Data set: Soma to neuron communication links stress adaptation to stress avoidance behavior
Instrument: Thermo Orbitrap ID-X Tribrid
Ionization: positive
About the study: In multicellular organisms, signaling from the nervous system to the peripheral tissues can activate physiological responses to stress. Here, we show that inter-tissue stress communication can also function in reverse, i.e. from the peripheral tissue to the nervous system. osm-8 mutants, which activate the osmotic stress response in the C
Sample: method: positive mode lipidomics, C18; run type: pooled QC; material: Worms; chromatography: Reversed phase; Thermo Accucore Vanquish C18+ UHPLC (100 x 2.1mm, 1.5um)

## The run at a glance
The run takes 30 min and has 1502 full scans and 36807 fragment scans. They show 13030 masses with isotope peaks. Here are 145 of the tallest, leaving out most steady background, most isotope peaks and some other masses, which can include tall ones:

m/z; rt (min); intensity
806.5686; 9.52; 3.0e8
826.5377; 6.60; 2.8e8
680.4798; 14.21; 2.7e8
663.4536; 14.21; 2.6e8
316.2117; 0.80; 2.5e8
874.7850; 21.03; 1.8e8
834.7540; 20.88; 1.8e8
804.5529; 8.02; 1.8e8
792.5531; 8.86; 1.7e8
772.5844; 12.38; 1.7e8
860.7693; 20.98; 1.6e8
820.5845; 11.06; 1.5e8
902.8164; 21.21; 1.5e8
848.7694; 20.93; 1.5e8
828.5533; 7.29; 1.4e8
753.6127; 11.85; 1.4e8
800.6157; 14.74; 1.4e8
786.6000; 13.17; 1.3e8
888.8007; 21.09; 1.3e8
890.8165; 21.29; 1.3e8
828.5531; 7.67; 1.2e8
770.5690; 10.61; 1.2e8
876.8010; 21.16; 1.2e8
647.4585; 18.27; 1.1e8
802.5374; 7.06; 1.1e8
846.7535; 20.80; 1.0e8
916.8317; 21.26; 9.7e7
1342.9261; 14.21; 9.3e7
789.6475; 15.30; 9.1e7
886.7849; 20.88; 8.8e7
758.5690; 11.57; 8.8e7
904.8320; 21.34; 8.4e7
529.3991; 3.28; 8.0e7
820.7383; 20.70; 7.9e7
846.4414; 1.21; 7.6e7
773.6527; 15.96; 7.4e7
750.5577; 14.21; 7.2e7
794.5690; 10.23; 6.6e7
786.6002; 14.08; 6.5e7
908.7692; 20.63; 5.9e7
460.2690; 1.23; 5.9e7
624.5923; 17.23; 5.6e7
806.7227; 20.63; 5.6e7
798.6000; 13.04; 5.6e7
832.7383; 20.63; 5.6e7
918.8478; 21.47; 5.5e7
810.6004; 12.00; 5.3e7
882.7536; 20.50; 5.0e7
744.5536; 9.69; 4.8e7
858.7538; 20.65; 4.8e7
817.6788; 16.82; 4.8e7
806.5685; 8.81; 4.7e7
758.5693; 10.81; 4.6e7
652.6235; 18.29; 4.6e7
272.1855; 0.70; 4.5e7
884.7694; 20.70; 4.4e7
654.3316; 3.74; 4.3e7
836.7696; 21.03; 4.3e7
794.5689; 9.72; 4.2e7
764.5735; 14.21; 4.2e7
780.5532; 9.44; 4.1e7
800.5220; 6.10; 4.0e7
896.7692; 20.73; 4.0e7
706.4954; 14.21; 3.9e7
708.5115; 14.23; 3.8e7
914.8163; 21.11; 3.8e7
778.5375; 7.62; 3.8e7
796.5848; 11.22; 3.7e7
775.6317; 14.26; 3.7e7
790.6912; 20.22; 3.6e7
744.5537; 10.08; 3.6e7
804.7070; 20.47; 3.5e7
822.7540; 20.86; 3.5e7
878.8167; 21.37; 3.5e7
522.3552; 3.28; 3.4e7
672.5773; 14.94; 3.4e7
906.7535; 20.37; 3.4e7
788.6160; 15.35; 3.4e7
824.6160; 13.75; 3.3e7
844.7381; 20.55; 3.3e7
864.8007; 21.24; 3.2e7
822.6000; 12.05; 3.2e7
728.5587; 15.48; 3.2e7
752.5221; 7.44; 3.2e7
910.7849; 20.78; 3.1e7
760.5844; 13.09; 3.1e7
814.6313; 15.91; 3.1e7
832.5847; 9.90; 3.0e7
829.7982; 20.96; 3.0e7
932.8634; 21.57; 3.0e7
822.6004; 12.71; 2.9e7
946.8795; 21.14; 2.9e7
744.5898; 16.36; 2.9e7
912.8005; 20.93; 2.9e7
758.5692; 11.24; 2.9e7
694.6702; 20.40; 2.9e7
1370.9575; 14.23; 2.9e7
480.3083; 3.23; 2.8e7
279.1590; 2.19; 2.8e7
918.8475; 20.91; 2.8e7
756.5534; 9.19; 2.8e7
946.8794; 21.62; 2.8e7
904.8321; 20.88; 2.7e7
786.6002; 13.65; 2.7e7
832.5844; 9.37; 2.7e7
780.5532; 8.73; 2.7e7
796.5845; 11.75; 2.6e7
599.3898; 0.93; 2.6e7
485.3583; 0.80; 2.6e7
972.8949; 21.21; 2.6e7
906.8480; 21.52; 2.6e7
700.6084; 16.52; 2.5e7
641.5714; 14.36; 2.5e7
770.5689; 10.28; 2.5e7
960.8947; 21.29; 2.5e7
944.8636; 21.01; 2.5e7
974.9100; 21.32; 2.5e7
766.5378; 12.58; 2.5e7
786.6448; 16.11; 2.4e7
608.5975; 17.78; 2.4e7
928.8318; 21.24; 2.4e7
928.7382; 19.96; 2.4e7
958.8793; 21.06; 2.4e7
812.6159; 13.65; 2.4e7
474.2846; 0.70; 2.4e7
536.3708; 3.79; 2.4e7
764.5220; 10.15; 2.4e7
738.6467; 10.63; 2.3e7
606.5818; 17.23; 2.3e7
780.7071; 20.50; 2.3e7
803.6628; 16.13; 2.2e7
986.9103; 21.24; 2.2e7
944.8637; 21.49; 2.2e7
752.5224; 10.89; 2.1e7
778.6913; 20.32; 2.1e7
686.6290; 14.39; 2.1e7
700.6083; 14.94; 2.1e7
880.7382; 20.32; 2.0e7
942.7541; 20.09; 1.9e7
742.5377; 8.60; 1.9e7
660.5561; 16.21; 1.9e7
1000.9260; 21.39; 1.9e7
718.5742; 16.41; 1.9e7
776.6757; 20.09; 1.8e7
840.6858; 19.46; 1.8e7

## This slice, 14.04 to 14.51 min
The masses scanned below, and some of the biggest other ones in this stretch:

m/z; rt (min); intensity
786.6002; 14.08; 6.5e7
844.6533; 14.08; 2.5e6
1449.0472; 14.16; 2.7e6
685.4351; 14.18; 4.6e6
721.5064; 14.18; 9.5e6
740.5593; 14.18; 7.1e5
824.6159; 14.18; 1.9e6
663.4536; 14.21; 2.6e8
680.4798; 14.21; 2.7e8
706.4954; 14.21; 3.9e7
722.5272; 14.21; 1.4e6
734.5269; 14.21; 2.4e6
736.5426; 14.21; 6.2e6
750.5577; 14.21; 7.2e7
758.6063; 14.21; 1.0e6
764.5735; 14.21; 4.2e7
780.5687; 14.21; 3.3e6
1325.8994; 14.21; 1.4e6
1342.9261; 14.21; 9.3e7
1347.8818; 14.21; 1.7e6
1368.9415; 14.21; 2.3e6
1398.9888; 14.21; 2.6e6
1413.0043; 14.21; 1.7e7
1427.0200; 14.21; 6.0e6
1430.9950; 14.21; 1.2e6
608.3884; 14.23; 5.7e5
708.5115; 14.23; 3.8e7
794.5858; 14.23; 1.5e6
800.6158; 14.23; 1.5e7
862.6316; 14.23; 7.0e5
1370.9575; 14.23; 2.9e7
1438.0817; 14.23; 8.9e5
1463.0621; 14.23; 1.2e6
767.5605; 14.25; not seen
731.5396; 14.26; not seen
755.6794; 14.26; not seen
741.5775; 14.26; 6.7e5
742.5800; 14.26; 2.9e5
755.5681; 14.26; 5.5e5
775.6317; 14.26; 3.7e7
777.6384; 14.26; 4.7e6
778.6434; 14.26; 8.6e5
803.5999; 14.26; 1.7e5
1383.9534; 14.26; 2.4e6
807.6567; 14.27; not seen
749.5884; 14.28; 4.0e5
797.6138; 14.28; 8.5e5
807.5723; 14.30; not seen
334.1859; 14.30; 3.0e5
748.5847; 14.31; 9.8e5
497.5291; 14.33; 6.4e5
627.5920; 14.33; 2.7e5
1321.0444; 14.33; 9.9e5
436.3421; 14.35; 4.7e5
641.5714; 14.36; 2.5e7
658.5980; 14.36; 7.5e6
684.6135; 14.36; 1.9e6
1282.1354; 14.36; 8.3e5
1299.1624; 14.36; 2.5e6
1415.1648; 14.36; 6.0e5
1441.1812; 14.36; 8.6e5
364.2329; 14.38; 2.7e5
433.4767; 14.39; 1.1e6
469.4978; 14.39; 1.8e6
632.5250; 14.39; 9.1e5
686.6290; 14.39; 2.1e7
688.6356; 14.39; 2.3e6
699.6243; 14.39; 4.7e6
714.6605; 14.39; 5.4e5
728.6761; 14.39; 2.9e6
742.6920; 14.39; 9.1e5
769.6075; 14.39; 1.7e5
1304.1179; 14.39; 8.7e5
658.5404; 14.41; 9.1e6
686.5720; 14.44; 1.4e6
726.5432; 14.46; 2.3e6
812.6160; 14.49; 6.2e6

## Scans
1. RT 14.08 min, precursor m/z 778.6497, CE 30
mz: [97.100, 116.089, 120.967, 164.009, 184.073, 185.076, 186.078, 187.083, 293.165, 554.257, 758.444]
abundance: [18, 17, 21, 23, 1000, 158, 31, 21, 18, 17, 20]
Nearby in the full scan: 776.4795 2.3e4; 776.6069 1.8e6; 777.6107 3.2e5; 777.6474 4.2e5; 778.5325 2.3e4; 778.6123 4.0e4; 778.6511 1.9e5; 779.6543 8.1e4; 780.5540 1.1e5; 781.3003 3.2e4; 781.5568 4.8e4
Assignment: Tentatively the lipid PC O-35:1 (C43H86NO7P, [M+NH4]+). What was isolated is the M+1 isotope of that ion.

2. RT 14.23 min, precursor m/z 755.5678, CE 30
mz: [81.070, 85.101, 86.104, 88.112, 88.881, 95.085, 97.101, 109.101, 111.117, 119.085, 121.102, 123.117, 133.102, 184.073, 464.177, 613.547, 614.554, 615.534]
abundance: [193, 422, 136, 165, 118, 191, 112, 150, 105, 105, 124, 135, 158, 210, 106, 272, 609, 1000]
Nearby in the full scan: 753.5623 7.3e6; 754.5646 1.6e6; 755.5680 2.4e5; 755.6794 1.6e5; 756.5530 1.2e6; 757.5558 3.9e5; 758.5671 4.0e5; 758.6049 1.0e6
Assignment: Ion formula probably C42H80N2O7P+. This ion alone may not settle the call.
Fragment ions: 615.534 = C40H71O4+ (loss of C2H9N2O3P) | 184.073 = C5H15NO4P+ | 133.102 = C10H13+ | 123.117 = C9H15+ | 121.102 = C9H13+ | 119.085 = C9H11+ | 111.117 = C8H15+ | 109.101 = C8H13+ | 97.101 = C7H13+ | 95.085 = C7H11+ | 88.112 = C5H14N+ | 85.101 = C6H13+ | 81.070 = C6H9+

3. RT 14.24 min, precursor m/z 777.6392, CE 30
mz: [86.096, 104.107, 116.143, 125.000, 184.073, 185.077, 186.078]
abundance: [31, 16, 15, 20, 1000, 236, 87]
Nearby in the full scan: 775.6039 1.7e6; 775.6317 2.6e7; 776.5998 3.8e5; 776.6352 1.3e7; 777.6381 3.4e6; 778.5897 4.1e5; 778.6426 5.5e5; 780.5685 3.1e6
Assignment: Ion formula probably C43H88N2O7P+. What was isolated is the M+2 isotope of that ion.

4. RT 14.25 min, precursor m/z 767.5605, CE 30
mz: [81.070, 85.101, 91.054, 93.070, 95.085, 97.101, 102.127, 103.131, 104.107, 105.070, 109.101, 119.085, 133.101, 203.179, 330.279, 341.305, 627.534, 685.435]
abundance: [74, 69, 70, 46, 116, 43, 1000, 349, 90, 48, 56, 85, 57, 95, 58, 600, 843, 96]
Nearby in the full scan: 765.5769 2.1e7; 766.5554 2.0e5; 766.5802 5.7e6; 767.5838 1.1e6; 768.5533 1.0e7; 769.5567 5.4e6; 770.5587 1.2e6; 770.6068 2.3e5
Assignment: By mass alone: 133.101 C10H13+, 119.085 C9H11+, 109.101 C8H13+, 104.107 C5H14NO+, 102.127 C6H16N+, 95.085 C7H11+, 91.054 C7H7+, 85.101 C6H13+, 81.070 C6H9+.

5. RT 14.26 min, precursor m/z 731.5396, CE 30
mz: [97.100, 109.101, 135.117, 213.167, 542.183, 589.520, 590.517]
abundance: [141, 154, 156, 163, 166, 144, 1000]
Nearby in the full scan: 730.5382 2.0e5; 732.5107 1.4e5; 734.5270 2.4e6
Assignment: Ion formula probably C40H77NO8P+. What was isolated is the M+1 isotope of that ion.

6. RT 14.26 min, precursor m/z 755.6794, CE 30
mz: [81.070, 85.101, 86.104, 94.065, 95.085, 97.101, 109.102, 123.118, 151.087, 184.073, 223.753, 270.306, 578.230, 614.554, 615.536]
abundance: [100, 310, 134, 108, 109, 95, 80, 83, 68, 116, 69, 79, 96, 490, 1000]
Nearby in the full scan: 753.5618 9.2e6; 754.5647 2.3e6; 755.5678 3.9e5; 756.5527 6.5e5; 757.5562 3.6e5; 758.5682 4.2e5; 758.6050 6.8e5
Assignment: By mass alone: 97.101 C7H13+, 95.085 C7H11+, 94.065 C6H8N+, 85.101 C6H13+, 81.070 C6H9+.

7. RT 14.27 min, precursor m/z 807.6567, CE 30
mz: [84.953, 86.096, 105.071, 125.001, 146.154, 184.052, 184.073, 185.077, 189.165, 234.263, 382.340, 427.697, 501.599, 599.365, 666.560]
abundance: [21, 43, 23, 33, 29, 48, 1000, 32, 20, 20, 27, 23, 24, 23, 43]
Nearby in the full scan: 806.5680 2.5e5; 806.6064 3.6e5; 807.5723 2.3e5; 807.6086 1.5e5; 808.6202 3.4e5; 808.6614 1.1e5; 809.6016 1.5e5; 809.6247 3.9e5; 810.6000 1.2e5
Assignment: The ion is C44H92N2O8P+.
Fragment ions: 184.073 = C5H15NO4P+ | 86.096 = C5H12N+

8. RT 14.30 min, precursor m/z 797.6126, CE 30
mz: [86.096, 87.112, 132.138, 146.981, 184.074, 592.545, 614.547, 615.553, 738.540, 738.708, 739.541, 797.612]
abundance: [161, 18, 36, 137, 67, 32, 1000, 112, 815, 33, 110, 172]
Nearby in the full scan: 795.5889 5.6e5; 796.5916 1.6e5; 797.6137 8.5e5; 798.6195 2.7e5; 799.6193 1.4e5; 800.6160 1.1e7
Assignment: Likely formula C43H87N2O7P ([M+Na]+, ion C43H87N2NaO7P+).
Fragment ions: 797.612 = C43H87N2NaO7P+ precursor | 738.540 = C40H78NNaO7P+ (loss of C3H9N) | 614.547 = C38H73NNaO3+ (loss of C5H14NO4P) | 146.981 = C2H5NaO4P+ | 86.096 = C5H12N+

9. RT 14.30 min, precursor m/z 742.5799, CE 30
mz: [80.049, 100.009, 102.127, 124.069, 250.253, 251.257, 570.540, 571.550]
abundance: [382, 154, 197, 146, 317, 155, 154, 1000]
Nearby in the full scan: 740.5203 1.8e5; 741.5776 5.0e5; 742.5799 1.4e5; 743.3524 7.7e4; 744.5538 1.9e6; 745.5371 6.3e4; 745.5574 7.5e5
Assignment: By mass alone: 102.127 C6H16N+, 80.049 C5H6N+.

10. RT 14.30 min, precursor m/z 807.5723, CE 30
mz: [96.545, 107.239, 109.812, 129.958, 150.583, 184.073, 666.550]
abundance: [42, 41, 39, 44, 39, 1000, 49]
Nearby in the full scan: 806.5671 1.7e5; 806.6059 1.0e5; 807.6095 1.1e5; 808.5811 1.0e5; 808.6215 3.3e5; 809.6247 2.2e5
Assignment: Probably PC 38:6, C46H80NO8P, as [M+H]+. What was isolated is the M+1 isotope of that ion.

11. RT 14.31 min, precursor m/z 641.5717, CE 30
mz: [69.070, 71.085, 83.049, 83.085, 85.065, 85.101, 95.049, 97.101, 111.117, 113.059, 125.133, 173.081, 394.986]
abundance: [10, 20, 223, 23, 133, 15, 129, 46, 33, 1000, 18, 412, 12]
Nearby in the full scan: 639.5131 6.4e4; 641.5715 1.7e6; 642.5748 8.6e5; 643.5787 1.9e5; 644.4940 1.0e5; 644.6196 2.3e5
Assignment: Ion formula probably C39H77O6+.
Fragment ions: 173.081 = C8H13O4+ | 113.059 = C6H9O2+ | 97.101 = C7H13+ | 95.049 = C6H7O+ | 85.065 = C5H9O+ | 83.049 = C5H7O+

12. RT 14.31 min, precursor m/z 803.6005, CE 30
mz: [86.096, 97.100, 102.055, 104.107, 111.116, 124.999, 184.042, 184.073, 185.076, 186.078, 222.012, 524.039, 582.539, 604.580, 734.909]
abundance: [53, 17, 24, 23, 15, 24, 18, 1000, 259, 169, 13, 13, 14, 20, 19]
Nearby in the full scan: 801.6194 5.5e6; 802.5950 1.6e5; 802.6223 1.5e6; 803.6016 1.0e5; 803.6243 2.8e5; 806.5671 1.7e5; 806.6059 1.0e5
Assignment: Probably PC 36:2;O, C44H84NO9P, as [M+H]+. What was isolated is the M+1 isotope of that ion. The spectrum may be mixed.

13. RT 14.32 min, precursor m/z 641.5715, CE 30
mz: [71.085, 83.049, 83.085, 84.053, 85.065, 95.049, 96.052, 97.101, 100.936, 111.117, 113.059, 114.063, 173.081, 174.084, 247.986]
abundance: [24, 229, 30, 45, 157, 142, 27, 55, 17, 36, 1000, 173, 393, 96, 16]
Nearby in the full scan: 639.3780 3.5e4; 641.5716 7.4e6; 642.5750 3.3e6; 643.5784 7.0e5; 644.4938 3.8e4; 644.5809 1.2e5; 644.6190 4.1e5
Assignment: Ion formula probably C39H77O6+.
Fragment ions: 173.081 = C8H13O4+ | 113.059 = C6H9O2+ | 97.101 = C7H13+ | 95.049 = C6H7O+ | 85.065 = C5H9O+ | 83.049 = C5H7O+

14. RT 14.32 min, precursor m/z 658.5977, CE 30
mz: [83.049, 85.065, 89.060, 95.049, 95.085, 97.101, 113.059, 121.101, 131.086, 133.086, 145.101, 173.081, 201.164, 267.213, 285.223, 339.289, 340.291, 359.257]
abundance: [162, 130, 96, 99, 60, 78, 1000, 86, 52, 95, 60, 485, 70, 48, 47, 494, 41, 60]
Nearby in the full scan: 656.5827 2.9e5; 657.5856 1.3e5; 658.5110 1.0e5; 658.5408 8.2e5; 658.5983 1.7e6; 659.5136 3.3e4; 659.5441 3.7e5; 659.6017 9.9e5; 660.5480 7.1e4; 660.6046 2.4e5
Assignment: Elutes with scan 11, and the two masses fit one molecule, C39H76O6, as [M+H]+ there and [M+NH4]+ here. That would make the ion C39H80NO6+.
Fragment ions: 339.289 = C21H39O3+ | 201.164 = C15H21+ | 173.081 = C8H13O4+ | 145.101 = C11H13+ | 131.086 = C10H11+ | 121.101 = C9H13+ | 113.059 = C6H9O2+ | 97.101 = C7H13+ | 95.085 = C7H11+ | 95.049 = C6H7O+ | 85.065 = C5H9O+ | 83.049 = C5H7O+

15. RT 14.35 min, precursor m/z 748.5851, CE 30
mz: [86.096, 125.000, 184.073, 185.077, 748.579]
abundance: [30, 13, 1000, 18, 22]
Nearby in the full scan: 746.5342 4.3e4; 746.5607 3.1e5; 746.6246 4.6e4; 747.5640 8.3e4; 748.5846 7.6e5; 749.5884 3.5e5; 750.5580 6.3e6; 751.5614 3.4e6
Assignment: Likely formula C41H82NO8P ([M+H]+, ion C41H83NO8P+). Likely class: Glycerophospholipids.
Fragment ions: 748.579 = C41H83NO8P+ precursor | 184.073 = C5H15NO4P+

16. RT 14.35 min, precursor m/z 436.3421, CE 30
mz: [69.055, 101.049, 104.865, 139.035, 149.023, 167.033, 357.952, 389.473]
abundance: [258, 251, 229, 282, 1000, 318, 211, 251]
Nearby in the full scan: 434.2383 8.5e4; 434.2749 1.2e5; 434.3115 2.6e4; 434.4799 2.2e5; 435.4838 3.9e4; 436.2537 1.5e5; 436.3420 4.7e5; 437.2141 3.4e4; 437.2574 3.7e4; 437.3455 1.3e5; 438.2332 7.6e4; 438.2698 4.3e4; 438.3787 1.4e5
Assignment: Ion formula probably C26H46NO4+.

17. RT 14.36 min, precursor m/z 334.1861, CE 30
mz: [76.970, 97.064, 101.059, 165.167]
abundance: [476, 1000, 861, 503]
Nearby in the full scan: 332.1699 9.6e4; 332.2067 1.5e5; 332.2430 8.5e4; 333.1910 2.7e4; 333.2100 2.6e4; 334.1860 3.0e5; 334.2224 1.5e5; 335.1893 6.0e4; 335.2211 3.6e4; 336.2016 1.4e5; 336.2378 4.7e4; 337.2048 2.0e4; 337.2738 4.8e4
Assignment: The ion is C15H28NO7+. This scan alone may not settle the call.
Fragment ions: 101.059 = C5H9O2+ | 97.064 = C6H9O+

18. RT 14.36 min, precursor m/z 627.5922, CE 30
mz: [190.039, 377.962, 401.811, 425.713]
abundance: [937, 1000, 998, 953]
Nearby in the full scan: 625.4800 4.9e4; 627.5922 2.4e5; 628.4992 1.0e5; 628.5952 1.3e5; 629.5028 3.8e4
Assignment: Reads as inorganic or metal-containing ion.

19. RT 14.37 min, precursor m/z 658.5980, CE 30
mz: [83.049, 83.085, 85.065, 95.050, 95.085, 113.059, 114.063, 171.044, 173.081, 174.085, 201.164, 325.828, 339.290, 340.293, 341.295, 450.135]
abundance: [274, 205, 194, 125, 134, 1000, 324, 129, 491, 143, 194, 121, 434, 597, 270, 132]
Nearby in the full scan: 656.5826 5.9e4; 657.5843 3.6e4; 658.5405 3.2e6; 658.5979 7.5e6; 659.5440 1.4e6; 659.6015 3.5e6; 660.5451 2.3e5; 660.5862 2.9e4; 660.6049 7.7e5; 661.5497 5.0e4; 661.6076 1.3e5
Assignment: Appears at about the same time as scan 11, and the two masses fit one molecule, C39H76O6, as [M+H]+ there and [M+NH4]+ here. Going by this scan only: By mass alone: 113.059 C6H9O2+, 95.085 C7H11+, 85.065 C5H9O+, 83.085 C6H11+, 83.049 C5H7O+.

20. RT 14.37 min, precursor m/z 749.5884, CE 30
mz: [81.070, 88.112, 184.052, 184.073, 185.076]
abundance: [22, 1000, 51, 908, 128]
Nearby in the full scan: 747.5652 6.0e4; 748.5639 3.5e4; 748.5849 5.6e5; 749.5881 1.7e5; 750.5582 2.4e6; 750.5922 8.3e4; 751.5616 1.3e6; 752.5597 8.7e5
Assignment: Probably PC 33:0, C41H82NO8P, as [M+H]+. What was isolated is the M+1 isotope of that ion.

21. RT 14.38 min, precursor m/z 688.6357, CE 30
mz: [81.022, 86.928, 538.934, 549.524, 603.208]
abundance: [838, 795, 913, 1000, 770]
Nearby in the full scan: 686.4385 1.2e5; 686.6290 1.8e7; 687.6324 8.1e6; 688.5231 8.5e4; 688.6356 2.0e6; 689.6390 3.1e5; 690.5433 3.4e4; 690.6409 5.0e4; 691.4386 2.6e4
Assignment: Reads as inorganic or metal-containing ion.

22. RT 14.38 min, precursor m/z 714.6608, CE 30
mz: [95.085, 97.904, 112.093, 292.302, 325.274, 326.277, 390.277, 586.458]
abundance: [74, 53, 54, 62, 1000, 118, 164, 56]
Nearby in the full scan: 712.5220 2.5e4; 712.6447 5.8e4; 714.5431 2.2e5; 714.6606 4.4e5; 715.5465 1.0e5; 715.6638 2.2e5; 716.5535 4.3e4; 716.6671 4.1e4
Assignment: Ranked ion formulas (unconfirmed): C43H88NO6+ 0.80. The first would be C43H84O6 as [M+NH4]+. Assuming C43H88NO6+: assigned product ions: 325.274 C20H37O3+, 95.085 C7H11+.

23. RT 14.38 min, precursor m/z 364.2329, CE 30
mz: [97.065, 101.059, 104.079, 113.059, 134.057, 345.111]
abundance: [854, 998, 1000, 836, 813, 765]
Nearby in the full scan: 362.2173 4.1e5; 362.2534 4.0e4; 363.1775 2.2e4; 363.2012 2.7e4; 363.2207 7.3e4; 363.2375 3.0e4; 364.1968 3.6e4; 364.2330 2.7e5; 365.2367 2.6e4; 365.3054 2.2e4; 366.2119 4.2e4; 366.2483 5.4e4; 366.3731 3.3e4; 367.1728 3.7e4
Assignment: Ion formula probably C17H34NO7+. This scan alone may not settle the call.
Fragment ions: 113.059 = C6H9O2+ | 101.059 = C5H9O2+ | 97.065 = C6H9O+

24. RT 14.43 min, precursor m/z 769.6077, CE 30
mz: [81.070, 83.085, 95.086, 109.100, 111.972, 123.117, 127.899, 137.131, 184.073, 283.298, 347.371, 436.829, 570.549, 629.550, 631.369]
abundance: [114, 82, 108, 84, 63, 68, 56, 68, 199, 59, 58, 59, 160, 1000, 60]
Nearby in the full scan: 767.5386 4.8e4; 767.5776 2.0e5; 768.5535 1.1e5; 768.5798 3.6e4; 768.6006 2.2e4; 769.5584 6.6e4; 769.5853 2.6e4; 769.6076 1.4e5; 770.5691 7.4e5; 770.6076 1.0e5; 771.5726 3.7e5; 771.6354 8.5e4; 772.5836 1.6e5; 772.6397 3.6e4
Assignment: By mass alone: 123.117 C9H15+, 95.086 C7H11+, 83.085 C6H11+, 81.070 C6H9+.

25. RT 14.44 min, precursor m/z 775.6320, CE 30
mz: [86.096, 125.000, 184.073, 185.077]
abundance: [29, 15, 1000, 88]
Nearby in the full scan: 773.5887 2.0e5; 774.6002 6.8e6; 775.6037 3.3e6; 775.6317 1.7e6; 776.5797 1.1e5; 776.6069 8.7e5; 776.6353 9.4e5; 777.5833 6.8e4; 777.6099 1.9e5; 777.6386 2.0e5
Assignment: Elutes with scan 8, and together they fit one molecule, C43H87N2O7P, as [M+Na]+ there and [M+H]+ here. Going by this scan only: Probably SM 38:1;O3, C43H88N2O7P, as [M]+. The spectrum may be mixed.
Fragment ions: 184.073 = C5H15NO4P+

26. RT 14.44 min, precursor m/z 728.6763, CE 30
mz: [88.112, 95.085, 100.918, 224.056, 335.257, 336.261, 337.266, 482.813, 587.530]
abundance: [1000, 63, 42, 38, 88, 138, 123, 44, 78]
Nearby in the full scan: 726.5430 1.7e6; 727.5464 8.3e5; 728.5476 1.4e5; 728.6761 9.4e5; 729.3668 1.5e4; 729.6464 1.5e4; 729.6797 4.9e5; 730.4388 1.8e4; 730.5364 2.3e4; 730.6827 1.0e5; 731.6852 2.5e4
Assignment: Ranked ion formulas (unconfirmed): C44H90NO6+ 0.74. Assuming C44H90NO6+: fragments: 335.257 C21H35O3+, 95.085 C7H11+.

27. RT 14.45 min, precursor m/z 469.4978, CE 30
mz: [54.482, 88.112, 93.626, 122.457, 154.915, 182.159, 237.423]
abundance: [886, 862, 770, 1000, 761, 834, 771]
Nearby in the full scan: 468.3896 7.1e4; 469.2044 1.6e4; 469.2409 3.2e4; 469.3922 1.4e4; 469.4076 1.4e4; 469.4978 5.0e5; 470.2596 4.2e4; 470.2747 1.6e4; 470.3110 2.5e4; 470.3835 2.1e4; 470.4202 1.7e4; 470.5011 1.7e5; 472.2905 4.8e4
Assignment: Ion formula probably C31H65O2+. This scan alone may not settle the call. Much of the strong signal is not assigned to this ion.

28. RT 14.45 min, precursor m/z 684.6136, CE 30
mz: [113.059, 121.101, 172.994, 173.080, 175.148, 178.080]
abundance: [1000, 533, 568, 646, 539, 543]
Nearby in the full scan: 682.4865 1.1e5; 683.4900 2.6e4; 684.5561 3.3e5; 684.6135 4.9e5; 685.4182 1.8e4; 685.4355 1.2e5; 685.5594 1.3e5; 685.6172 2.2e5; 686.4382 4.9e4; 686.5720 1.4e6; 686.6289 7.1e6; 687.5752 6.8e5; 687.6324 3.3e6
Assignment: Ion formula probably C41H82NO6+.
Fragment ions: 175.148 = C13H19+ | 173.080 = C8H13O4+ | 121.101 = C9H13+ | 113.059 = C6H9O2+

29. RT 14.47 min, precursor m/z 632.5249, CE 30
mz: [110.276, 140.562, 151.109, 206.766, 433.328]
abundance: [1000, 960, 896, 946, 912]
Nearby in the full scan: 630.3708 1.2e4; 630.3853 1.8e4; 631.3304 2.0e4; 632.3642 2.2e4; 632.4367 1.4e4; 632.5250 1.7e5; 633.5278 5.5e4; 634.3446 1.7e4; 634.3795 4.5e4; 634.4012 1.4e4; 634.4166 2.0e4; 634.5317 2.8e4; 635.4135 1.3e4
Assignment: Ion formula probably C39H70NO5+. This scan alone may not settle the call. Much of the strong signal is not assigned to this ion.

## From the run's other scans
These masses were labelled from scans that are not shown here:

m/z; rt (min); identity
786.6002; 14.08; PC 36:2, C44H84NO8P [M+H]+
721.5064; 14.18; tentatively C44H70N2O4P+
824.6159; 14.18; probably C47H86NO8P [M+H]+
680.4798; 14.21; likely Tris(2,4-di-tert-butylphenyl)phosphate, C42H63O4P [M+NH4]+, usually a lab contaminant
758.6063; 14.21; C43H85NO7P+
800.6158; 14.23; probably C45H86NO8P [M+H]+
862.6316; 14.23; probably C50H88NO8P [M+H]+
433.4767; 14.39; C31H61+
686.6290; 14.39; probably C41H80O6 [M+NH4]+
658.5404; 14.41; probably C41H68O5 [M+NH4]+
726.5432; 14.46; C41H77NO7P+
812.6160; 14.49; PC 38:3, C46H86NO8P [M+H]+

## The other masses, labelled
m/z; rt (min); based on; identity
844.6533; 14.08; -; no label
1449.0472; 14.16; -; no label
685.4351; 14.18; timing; probably [M+Na]+ of the molecule that gives 680.4798 (likely Tris(2,4-di-tert-butylphenyl)phosphate), usually a lab contaminant
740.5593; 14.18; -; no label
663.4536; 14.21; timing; probably [M+H]+ of the molecule that gives 680.4798 (likely Tris(2,4-di-tert-butylphenyl)phosphate), usually a lab contaminant
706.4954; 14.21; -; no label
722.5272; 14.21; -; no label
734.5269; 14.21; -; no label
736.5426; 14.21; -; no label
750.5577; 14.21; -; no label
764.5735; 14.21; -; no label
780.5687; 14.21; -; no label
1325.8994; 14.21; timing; probably [2M+H]+ of the molecule that gives 680.4798 (likely Tris(2,4-di-tert-butylphenyl)phosphate), usually a lab contaminant
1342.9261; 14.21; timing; probably [2M+NH4]+ of the molecule that gives 680.4798 (likely Tris(2,4-di-tert-butylphenyl)phosphate), usually a lab contaminant
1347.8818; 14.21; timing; probably [2M+Na]+ of the molecule that gives 680.4798 (likely Tris(2,4-di-tert-butylphenyl)phosphate), usually a lab contaminant
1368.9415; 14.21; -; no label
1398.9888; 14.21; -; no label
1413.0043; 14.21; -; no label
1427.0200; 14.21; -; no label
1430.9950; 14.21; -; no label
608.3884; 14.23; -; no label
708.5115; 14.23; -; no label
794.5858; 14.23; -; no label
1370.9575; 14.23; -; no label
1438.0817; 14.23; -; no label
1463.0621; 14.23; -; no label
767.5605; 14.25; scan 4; no label
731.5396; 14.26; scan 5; perhaps an isotope peak of C40H77NO8P+ (not in the survey scan, so doubtful)
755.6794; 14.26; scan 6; no label
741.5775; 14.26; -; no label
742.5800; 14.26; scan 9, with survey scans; probably an isotope peak of 741.5775
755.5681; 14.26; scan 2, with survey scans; probably an isotope peak of 754.5648, and not the ion that its scan alone suggests
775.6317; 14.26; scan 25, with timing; likely SM 38:1;O3, C43H88N2O7P [M]+ (the spectrum may be mixed), though it may just be [M+H]+ of the molecule that gives 797.6138 (C43H87N2O7P)
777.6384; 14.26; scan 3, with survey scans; probably an isotope peak of 775.6317
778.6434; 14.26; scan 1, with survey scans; probably an isotope peak of 775.6317
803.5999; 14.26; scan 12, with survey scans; probably an isotope peak of 802.5958
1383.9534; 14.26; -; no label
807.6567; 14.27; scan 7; C44H92N2O8P+ (not in the survey scan, so doubtful)
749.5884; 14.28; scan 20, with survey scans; probably an isotope peak of 748.5847
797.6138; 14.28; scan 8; probably C43H87N2O7P [M+Na]+
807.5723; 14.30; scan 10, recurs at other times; perhaps an isotope peak of C46H81NO8P+ (not in the survey scan, so doubtful) (perhaps background, or a peak's tail)
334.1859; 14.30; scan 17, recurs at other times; probably C15H28NO7+ (perhaps background, or a peak's tail)
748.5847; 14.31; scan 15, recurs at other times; probably C41H82NO8P [M+H]+ (perhaps background, or a peak's tail)
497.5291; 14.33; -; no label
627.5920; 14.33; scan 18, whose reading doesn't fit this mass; no label
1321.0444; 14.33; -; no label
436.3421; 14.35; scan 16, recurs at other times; tentatively C26H46NO4+ (perhaps background, or a peak's tail)
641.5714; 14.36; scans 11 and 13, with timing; probably [M+H]+ of the molecule that gives 658.5980 (C39H76O6)
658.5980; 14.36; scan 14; probably C39H76O6 [M+NH4]+
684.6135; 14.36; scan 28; tentatively C41H82NO6+
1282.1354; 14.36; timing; probably [2M+H]+ of the molecule that gives 658.5980 (C39H76O6)
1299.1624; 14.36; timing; probably [2M+NH4]+ of the molecule that gives 658.5980 (C39H76O6)
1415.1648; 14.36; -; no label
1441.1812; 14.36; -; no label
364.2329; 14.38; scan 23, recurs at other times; tentatively C17H34NO7+ (perhaps background, or a peak's tail)
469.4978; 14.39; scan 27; tentatively C31H65O2+ (the spectrum may be mixed)
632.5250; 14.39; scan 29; tentatively C39H70NO5+ (the spectrum may be mixed)
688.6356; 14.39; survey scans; probably an isotope peak of 686.6290
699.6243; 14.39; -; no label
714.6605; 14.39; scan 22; no label
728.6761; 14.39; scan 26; no label
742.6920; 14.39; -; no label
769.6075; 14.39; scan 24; no label
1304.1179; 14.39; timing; probably [2M+Na]+ of the molecule that gives 658.5980 (C39H76O6)
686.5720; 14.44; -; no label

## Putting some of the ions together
- At 14.21 min, 6 masses probably come from one molecule, likely Tris(2,4-di-tert-butylphenyl)phosphate (C42H63O4P), usually a lab contaminant: 680.4798 [M+NH4]+, 663.4536 [M+H]+, 685.4351 [M+Na]+, 1325.8994 [2M+H]+, 1347.8818 [2M+Na]+ and 1342.9261 [2M+NH4]+.
- At 14.36 min, 5 masses probably come from one molecule, C39H76O6: 658.5980 [M+NH4]+, 641.5714 [M+H]+, 1282.1354 [2M+H]+, 1304.1179 [2M+Na]+ and 1299.1624 [2M+NH4]+.